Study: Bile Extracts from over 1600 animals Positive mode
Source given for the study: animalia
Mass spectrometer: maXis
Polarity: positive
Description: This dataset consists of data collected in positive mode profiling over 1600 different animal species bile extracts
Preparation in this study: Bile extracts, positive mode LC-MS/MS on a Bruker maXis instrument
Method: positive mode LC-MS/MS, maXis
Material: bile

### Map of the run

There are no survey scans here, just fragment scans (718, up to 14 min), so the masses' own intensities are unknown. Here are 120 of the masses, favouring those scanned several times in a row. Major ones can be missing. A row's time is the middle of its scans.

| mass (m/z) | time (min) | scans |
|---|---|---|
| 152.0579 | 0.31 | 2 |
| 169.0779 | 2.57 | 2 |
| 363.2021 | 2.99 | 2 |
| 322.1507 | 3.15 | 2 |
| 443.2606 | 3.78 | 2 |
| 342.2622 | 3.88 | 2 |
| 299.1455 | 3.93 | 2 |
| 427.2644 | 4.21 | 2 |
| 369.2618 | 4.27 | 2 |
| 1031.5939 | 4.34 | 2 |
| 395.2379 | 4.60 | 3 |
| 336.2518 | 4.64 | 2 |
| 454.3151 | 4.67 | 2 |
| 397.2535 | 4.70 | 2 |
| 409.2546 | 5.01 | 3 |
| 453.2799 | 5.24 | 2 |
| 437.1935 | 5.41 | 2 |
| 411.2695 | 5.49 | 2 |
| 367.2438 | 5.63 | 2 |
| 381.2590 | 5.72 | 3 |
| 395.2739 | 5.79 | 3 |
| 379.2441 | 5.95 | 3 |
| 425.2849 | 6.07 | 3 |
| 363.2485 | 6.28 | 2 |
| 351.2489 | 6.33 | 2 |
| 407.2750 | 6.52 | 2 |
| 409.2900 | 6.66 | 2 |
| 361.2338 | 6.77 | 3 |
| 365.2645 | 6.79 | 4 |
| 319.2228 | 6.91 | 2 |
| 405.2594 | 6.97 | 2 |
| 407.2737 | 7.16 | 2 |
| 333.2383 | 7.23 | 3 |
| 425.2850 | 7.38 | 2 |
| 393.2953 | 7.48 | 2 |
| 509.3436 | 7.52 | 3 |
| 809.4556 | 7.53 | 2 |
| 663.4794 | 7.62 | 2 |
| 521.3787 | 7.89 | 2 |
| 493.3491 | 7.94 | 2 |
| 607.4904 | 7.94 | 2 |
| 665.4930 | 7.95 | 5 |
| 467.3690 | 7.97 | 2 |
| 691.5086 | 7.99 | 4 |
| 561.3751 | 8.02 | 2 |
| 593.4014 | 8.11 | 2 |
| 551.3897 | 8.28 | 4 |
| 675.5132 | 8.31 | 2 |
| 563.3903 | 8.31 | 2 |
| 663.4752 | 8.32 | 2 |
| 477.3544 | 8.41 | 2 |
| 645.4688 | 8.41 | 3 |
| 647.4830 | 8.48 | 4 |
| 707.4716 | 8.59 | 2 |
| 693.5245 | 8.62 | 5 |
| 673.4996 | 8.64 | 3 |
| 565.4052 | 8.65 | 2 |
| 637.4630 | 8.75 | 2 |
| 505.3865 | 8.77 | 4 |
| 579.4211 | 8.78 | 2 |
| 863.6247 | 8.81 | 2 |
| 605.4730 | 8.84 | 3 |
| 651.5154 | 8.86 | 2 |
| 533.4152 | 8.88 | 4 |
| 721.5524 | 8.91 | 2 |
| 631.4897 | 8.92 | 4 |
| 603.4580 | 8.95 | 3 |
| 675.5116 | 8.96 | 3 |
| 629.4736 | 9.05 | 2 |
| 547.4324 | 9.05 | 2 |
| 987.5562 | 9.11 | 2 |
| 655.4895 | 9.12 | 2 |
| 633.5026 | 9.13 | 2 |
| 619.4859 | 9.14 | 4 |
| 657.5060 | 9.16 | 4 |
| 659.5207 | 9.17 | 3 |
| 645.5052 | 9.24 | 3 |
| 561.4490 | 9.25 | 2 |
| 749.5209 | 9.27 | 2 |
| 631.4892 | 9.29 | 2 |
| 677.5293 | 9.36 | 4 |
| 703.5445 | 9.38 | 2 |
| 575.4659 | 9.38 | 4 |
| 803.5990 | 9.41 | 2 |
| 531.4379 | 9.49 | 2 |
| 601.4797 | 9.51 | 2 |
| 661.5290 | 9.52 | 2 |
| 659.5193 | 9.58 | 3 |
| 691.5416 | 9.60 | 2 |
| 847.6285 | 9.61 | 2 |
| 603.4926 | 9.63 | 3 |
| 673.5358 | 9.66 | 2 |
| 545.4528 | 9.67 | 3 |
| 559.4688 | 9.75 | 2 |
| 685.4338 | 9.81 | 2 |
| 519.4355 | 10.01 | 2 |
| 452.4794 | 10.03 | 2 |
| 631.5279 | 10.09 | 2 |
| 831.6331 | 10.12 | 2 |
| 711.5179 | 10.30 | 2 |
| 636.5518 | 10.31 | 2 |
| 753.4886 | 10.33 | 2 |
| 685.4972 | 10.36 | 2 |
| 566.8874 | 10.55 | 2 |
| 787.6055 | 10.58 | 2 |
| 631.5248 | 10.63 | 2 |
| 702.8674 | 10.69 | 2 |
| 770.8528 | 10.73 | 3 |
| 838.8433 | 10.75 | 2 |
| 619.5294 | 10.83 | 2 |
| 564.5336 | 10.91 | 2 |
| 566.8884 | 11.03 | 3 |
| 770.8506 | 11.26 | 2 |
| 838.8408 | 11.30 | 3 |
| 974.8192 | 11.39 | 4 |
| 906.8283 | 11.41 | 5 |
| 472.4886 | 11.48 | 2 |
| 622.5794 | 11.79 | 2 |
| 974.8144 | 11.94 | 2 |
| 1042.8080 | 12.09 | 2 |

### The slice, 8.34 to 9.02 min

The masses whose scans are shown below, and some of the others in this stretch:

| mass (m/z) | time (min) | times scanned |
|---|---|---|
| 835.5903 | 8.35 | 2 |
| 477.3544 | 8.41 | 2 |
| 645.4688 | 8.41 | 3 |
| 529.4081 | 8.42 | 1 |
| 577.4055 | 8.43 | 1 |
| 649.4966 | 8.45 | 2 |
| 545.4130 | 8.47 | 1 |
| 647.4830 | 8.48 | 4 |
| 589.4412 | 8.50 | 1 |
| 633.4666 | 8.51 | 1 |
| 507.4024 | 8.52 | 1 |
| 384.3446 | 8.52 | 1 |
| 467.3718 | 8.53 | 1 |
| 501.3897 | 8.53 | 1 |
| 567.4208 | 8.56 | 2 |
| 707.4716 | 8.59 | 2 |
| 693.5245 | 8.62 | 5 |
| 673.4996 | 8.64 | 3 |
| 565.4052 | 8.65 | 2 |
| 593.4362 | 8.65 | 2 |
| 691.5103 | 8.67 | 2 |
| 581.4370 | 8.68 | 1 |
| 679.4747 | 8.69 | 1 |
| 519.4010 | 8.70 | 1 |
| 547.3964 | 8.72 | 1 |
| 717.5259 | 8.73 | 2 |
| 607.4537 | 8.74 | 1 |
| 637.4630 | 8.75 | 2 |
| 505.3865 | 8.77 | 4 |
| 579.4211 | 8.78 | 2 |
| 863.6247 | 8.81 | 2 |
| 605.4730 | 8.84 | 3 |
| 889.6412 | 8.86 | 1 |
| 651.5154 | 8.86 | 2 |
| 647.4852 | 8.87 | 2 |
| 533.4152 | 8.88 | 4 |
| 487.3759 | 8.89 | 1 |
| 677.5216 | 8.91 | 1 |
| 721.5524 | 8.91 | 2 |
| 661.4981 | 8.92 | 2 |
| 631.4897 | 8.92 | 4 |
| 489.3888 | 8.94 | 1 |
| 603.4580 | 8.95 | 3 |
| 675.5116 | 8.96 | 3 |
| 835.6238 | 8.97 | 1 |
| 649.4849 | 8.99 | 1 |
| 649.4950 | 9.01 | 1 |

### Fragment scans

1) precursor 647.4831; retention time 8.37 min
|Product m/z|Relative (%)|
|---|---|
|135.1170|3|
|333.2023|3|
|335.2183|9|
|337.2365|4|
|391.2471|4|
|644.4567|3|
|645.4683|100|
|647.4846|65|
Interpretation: Best ion formula, uncertain: C37H68NaO7+.

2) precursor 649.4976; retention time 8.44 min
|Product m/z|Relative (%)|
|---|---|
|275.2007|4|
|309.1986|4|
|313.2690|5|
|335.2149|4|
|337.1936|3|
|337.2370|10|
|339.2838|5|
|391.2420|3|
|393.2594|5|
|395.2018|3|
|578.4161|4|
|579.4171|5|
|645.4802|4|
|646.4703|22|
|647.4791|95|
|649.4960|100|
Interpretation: Tentative formulas, best first: C34H69N2O9+, score 0.77. Top candidate: [M+H]+ of C34H68N2O9. If C34H69N2O9+: assigned product ions: 579.4171 C29H59N2O9+, 393.2594 C18H37N2O7+, 337.2370 C20H33O4+, 275.2007 C18H27O2+.

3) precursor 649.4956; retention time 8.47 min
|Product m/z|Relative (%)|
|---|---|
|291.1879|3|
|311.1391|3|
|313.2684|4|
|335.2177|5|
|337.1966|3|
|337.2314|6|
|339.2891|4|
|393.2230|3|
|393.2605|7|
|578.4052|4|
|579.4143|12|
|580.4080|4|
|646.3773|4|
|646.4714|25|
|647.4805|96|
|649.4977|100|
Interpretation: Best ion formula, uncertain: C37H70NaO7+. This ion alone may not settle the call.

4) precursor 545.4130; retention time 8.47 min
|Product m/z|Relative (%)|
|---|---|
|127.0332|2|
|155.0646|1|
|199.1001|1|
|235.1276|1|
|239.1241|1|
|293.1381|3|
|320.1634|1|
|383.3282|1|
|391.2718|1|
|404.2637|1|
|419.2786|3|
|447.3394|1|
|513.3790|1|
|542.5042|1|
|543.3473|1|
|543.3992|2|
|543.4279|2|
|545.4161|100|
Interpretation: Best ion formula, uncertain: C32H58NaO5+. A better scan would help confirm this.

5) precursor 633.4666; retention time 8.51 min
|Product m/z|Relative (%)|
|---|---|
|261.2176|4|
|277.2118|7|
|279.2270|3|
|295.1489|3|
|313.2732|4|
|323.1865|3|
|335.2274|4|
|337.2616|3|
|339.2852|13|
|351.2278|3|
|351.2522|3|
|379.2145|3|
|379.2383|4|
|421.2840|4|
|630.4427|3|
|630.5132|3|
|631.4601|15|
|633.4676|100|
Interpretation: Best ion formula, uncertain: C36H66NaO7+. This ion alone may not settle the call.

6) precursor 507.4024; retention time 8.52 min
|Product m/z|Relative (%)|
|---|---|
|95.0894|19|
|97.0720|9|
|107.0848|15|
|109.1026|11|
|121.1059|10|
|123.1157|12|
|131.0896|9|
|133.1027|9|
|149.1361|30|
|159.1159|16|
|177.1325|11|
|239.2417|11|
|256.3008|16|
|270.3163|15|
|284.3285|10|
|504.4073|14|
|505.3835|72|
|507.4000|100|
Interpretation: Best ion formula, uncertain: C31H55O5+.

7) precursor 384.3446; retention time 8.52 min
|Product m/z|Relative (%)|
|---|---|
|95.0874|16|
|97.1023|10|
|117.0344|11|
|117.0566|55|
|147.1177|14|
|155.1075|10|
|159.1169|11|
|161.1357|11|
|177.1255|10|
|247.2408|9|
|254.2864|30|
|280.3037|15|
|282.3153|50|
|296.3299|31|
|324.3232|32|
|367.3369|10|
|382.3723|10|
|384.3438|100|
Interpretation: Tentative formulas, best first: C23H46NO3+, score 0.45. Mass differences fit C2H4O2 to 324.3232. Fragments with one fitting formula: 159.1169 C12H15+, 155.1075 C9H15O2+, 97.1023 C7H13+.

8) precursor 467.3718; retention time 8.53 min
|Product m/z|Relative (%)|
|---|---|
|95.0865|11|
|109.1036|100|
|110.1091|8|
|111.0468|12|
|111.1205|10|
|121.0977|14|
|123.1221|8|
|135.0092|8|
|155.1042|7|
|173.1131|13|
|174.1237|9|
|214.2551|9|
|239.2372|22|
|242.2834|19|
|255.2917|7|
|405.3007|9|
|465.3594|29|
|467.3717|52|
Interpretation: Fragments with one fitting formula: 95.0865 C7H11+.

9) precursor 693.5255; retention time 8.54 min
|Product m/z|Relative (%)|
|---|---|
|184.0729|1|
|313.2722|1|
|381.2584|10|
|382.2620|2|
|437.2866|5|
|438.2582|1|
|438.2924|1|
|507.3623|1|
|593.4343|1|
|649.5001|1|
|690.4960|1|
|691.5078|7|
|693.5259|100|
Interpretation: Tentative formulas, best first: C48H69O3+, score 0.16.

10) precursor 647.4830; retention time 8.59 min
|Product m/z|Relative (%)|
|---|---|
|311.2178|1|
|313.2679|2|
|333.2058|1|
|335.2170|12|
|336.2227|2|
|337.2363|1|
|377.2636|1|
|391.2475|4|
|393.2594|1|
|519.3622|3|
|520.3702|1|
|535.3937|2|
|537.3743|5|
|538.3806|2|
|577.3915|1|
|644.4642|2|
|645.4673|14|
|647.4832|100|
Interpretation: Assigned product ions: 519.3622 C29H52NaO6+, 391.2475 C21H36NaO5+, 377.2636 C21H38NaO4+, 335.2170 C18H32NaO4+, 311.2178 C16H32NaO4+. Composition C37H68NaO7+; not identified further. Confidence 0.93.

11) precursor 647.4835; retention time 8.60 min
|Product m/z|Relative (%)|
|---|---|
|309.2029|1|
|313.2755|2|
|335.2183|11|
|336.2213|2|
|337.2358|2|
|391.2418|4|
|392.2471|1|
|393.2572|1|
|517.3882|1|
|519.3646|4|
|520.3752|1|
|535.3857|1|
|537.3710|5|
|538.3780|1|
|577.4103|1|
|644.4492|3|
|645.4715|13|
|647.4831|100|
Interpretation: Peaks explained: 537.3710 C29H54NaO7+, 391.2418 C21H36NaO5+. Composition C37H68NaO7+; not identified further. Confidence 0.93.

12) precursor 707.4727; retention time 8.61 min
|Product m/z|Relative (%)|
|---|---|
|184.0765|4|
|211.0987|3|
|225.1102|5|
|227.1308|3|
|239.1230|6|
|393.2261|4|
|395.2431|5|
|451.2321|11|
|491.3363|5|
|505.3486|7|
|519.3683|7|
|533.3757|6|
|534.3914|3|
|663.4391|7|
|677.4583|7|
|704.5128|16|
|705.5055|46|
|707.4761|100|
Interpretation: Mass differences fit CH2O to 677.4583.

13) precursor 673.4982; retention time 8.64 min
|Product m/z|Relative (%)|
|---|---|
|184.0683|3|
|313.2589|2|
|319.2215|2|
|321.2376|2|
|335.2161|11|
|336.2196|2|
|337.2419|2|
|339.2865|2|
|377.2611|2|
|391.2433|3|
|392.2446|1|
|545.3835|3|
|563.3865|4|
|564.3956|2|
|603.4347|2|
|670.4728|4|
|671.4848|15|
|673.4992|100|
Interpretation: Best ion formula, uncertain: C39H70NaO7+. This ion alone may not settle the call. Confidence 0.86.

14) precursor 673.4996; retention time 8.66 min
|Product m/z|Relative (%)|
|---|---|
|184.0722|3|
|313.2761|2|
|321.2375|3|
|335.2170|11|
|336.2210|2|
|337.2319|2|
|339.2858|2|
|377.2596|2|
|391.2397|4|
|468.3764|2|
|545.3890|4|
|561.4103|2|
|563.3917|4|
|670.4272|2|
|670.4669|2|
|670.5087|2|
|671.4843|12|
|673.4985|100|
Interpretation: Best ion formula, uncertain: C39H70NaO7+. This ion alone may not settle the call. Confidence 0.89.

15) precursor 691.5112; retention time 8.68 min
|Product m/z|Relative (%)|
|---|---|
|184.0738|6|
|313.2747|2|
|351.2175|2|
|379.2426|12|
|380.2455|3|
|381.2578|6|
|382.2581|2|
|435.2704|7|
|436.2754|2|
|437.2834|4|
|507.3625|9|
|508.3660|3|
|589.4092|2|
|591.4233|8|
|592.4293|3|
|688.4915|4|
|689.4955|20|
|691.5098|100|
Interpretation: Assigned ions: 591.4233 C33H60NaO7+, 437.2834 C23H42NaO6+, 435.2704 C23H40NaO6+, 381.2578 C20H38NaO5+. Ion C39H72NaO8+, likely [M+Na]+ of C39H72O8; structure open. Confidence 0.88. Class: Fatty Acyls.

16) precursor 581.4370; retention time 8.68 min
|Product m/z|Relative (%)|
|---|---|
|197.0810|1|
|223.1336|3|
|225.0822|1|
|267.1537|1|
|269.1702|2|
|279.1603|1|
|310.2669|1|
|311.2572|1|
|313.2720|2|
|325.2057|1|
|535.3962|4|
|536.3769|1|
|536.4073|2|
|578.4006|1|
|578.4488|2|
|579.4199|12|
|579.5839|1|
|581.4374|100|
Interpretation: Best ion formula, uncertain: C36H62KO3+. This ion alone may not settle the call.

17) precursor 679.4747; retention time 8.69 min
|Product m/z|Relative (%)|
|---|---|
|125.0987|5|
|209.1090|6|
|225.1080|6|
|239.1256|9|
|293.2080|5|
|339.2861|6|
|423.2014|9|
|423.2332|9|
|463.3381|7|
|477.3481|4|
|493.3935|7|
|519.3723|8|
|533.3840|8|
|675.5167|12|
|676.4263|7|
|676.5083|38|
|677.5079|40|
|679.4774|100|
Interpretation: No confident match or formula.

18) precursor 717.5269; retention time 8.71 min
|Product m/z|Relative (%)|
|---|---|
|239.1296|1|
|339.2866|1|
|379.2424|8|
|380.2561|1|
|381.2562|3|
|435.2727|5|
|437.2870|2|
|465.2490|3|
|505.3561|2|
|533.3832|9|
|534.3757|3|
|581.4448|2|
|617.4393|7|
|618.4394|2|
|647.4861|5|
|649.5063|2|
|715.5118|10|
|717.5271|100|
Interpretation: No confident match or formula.

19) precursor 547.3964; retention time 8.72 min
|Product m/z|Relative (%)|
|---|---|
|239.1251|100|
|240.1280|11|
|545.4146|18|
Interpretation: Ion C33H55O6+, likely [M+H]+ of C33H54O6; structure open. Confidence 0.89. Class: Cinnamic acids and derivatives. A better scan would help confirm this.
Ranked candidates for C33H54O6 [M+H]+:
COC(=O)CCCCCCCCCCCCCCCCCCCCCOC(=O)C=Cc1ccc(O)c(OC)c1 (0.15)
COc1cc(C=CC(=O)OCCCCCCCCCCCCCCCCCCCCCCC(=O)O)ccc1O (in silico) (0.06)
other (0.79)

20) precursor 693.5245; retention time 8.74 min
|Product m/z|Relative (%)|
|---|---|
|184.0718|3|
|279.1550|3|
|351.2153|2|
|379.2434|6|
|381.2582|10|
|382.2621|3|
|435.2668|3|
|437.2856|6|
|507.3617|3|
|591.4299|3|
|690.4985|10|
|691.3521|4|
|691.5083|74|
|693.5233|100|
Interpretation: Tentative formulas, best first: C36H73N2O10+, score 0.11.

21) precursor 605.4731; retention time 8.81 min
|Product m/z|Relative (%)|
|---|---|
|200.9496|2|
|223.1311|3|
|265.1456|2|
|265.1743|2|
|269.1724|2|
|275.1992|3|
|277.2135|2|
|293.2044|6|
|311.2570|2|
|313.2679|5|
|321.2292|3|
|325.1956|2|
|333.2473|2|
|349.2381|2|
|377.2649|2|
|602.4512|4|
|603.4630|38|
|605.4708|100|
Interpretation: Best ion formula, uncertain: C37H65O6+. A better scan would help confirm this.

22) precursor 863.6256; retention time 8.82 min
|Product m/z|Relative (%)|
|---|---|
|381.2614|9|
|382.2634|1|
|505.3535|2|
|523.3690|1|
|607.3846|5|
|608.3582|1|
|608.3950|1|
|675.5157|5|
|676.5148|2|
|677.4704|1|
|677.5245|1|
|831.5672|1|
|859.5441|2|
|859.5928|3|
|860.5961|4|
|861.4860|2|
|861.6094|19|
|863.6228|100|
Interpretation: Best ion formula, uncertain: C49H88N2O8P+. This ion alone may not settle the call.

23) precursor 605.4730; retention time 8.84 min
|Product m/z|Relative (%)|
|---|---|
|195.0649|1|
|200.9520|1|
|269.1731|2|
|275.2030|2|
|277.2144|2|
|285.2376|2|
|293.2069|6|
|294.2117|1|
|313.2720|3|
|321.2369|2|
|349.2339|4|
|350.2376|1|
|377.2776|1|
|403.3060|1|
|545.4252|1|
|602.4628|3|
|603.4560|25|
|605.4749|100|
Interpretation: Best ion formula, uncertain: C37H65O6+. A better scan would help confirm this.

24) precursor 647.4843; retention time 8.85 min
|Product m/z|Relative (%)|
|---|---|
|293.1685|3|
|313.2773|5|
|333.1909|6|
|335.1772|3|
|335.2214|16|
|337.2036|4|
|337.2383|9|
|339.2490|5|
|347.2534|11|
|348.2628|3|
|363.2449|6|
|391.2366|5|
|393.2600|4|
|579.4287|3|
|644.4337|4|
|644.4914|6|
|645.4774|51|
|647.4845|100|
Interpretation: Best ion formula, uncertain: C37H68NaO7+. A better scan would help confirm this.

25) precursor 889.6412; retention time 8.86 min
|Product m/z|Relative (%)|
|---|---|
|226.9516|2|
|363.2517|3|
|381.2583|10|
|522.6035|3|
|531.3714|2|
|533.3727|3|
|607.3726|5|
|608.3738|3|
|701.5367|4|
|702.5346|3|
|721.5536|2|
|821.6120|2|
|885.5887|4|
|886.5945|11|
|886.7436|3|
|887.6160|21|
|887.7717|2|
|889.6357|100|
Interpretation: Best ion formula, uncertain: C49H91N2NaO8P+. This ion alone may not settle the call.

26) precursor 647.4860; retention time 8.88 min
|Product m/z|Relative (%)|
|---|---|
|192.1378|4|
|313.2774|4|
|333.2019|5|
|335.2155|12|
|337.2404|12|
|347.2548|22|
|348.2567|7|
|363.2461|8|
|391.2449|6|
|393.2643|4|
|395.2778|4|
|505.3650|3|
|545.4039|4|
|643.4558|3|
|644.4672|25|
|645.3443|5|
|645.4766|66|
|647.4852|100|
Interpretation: Best ion formula, uncertain: C37H68NaO7+. A better scan would help confirm this.

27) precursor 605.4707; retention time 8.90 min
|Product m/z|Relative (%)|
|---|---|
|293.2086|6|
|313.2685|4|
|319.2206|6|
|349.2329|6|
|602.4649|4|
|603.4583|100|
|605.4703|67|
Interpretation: Best ion formula, uncertain: C35H66NaO6+. A better scan would help confirm this.

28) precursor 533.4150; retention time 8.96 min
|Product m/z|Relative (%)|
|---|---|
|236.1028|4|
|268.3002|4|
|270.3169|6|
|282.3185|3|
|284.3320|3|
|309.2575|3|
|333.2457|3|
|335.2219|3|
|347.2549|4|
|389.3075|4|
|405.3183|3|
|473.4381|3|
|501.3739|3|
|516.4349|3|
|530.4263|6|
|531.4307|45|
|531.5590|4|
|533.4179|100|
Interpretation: Best ion formula, uncertain: C31H58NaO5+. A better scan would help confirm this.

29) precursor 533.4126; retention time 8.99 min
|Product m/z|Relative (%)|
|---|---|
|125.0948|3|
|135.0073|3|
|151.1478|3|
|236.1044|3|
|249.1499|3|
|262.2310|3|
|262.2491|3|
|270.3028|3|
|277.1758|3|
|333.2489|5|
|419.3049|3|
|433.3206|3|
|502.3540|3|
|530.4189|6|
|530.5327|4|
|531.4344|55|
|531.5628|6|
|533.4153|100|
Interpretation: Best ion formula, uncertain: C31H58NaO5+. A better scan would help confirm this.

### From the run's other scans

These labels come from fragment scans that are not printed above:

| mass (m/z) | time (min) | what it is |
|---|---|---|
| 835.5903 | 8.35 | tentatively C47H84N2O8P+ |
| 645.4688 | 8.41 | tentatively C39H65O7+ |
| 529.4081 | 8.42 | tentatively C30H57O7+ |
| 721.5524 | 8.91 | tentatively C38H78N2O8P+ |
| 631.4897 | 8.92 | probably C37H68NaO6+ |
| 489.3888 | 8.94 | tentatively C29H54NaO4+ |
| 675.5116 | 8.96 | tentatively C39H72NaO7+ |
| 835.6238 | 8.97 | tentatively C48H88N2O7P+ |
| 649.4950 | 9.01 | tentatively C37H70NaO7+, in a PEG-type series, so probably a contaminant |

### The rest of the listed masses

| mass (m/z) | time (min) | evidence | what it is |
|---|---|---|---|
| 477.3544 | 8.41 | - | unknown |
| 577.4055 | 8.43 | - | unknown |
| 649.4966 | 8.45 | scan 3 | tentatively C37H70NaO7+, in a PEG-type series, so probably a contaminant |
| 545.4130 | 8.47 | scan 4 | tentatively C32H58NaO5+ |
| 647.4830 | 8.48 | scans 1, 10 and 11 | tentatively C37H68NaO7+ |
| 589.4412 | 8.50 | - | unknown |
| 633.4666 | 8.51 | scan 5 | tentatively C36H66NaO7+ |
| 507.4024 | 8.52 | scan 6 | tentatively C31H55O5+ |
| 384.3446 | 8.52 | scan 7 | unknown |
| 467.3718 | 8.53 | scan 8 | unknown |
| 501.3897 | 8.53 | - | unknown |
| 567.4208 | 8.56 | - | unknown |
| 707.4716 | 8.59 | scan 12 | unknown |
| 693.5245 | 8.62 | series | probably a PEG-type polymer or detergent, one of a series with steps of C2H4O |
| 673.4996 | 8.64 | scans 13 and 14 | tentatively C39H70NaO7+ |
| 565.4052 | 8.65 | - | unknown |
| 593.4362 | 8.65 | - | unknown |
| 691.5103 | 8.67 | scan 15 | probably C39H72O8 [M+Na]+ |
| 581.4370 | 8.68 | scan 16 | tentatively C36H62KO3+ |
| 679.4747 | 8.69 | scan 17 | unknown |
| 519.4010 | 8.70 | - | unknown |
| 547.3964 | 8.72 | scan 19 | probably C33H54O6 [M+H]+ |
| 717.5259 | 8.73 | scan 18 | unknown |
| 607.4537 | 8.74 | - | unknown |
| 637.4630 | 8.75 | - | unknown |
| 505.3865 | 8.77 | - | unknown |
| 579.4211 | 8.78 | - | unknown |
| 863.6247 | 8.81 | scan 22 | tentatively C49H88N2O8P+ |
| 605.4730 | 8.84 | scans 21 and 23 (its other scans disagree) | tentatively C37H65O6+, in a PEG-type series, so probably a contaminant |
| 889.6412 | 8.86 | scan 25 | tentatively C49H91N2NaO8P+ |
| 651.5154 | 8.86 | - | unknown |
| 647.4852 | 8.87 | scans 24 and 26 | tentatively C37H68NaO7+ |
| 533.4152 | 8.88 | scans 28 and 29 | tentatively C31H58NaO5+ |
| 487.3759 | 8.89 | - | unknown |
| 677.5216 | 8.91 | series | probably a PEG-type polymer or detergent, one of a series with steps of C2H4O |
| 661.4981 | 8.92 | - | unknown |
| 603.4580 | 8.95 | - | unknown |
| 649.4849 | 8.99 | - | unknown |